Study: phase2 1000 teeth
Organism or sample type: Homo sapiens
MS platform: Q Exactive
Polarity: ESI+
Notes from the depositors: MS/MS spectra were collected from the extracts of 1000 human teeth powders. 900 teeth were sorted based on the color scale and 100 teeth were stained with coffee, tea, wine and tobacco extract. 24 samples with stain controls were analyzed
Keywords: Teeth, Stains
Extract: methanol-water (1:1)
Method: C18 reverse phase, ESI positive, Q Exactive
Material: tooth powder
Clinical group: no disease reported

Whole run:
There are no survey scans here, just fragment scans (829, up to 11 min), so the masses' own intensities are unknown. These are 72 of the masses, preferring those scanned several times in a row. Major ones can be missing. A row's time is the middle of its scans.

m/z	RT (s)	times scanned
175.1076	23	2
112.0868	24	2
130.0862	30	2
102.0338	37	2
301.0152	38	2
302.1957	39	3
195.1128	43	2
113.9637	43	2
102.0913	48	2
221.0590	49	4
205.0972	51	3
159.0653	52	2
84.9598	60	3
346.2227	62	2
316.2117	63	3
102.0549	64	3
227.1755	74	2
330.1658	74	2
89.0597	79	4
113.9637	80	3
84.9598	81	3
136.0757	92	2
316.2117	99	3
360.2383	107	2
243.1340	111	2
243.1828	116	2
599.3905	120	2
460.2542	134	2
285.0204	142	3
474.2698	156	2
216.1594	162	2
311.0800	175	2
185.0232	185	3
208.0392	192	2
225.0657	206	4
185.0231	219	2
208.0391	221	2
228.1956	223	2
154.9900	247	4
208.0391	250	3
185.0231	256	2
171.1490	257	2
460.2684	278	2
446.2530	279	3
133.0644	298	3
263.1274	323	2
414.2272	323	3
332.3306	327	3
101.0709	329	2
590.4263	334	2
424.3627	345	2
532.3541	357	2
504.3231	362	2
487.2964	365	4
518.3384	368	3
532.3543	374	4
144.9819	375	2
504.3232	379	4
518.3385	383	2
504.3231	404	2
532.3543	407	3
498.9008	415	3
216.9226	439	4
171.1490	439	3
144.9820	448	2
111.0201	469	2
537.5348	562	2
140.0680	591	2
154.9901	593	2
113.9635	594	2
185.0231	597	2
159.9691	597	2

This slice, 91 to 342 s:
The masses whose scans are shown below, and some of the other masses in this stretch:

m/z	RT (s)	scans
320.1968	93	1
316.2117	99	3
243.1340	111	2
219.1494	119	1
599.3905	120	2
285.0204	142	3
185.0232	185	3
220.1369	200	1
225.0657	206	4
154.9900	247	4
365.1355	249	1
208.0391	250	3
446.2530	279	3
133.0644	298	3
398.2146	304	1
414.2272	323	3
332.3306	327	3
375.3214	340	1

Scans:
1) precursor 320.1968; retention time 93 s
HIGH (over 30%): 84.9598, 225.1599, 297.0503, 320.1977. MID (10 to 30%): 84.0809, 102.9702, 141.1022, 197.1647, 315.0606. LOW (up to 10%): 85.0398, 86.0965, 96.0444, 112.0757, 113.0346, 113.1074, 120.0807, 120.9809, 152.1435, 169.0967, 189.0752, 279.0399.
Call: By mass alone: 141.1022 C7H13N2O+, 112.0757 C6H10NO+, 86.0965 C5H12N+, 84.0809 C5H10N+.

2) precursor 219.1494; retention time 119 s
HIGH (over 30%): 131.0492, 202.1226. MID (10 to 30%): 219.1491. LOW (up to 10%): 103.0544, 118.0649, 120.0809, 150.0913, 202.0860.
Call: [M+H]+ of C13H18N2O; best candidate, uncertain: Cinnamoyl putrescin, NCCCCNC(=O)C=Cc1ccccc1. Estimated probability 0.67. Class: Cinnamic acids and derivatives.
Peaks:
  m/z 103.0544 C8H7+
  m/z 120.0809 C8H10N+
  m/z 131.0492 C9H7O+
  m/z 202.1226 C13H16NO+
  m/z 219.1491 C13H19N2O+ precursor
Candidates for C13H18N2O [M+H]+, with the chance of each:
  Cinnamoyl putrescin, NCCCCNC(=O)C=Cc1ccccc1, p=67%
  other, p=33%

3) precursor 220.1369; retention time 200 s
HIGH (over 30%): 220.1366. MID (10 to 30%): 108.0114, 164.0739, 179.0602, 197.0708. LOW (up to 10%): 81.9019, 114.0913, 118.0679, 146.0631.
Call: Precursor loses C4H8 to 164.0739. By mass alone: 114.0913 C6H12NO+.

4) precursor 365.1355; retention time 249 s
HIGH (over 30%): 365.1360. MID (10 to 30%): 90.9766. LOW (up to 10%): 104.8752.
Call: Tentative composition C20H22NaO5+. A better scan would help confirm this.

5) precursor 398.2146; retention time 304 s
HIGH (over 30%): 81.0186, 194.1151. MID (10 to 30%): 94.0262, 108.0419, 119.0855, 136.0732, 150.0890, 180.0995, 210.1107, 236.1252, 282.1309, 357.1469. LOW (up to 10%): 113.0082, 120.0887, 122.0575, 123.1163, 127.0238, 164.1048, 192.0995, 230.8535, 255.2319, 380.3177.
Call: By mass alone: 119.0855 C9H11+. Ranked ion formulas (unconfirmed): C18H31F3NO5+ 0.14.

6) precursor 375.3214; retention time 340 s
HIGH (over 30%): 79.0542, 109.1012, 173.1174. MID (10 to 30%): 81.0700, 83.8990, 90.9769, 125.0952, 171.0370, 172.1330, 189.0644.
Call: Tentative composition C20H43N2O4+. Another ion of the same compound would help confirm this. Estimated probability 0.59.
Peaks:
  m/z 79.0542 C6H7+
  m/z 81.0700 C6H9+
  m/z 109.1012 C8H13+
  m/z 125.0952 C8H13O+
  m/z 172.1330 C9H18NO2+
  m/z 173.1174 C9H17O3+

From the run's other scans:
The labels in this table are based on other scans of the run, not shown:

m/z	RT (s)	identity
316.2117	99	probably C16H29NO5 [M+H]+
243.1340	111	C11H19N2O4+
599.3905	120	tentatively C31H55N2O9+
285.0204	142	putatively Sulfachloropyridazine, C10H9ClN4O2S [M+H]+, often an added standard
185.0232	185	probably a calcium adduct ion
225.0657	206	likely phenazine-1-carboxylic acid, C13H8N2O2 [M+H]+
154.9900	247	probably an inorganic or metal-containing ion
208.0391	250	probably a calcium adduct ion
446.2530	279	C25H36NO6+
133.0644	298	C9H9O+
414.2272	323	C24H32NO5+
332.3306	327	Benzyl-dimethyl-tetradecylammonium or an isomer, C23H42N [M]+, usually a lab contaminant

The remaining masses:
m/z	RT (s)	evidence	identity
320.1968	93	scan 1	not assigned
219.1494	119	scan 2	tentatively Cinnamoyl putrescin, C13H18N2O [M+H]+
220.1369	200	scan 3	not assigned
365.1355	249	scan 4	tentatively C20H22NaO5+
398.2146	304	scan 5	not assigned
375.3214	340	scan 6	tentatively C20H43N2O4+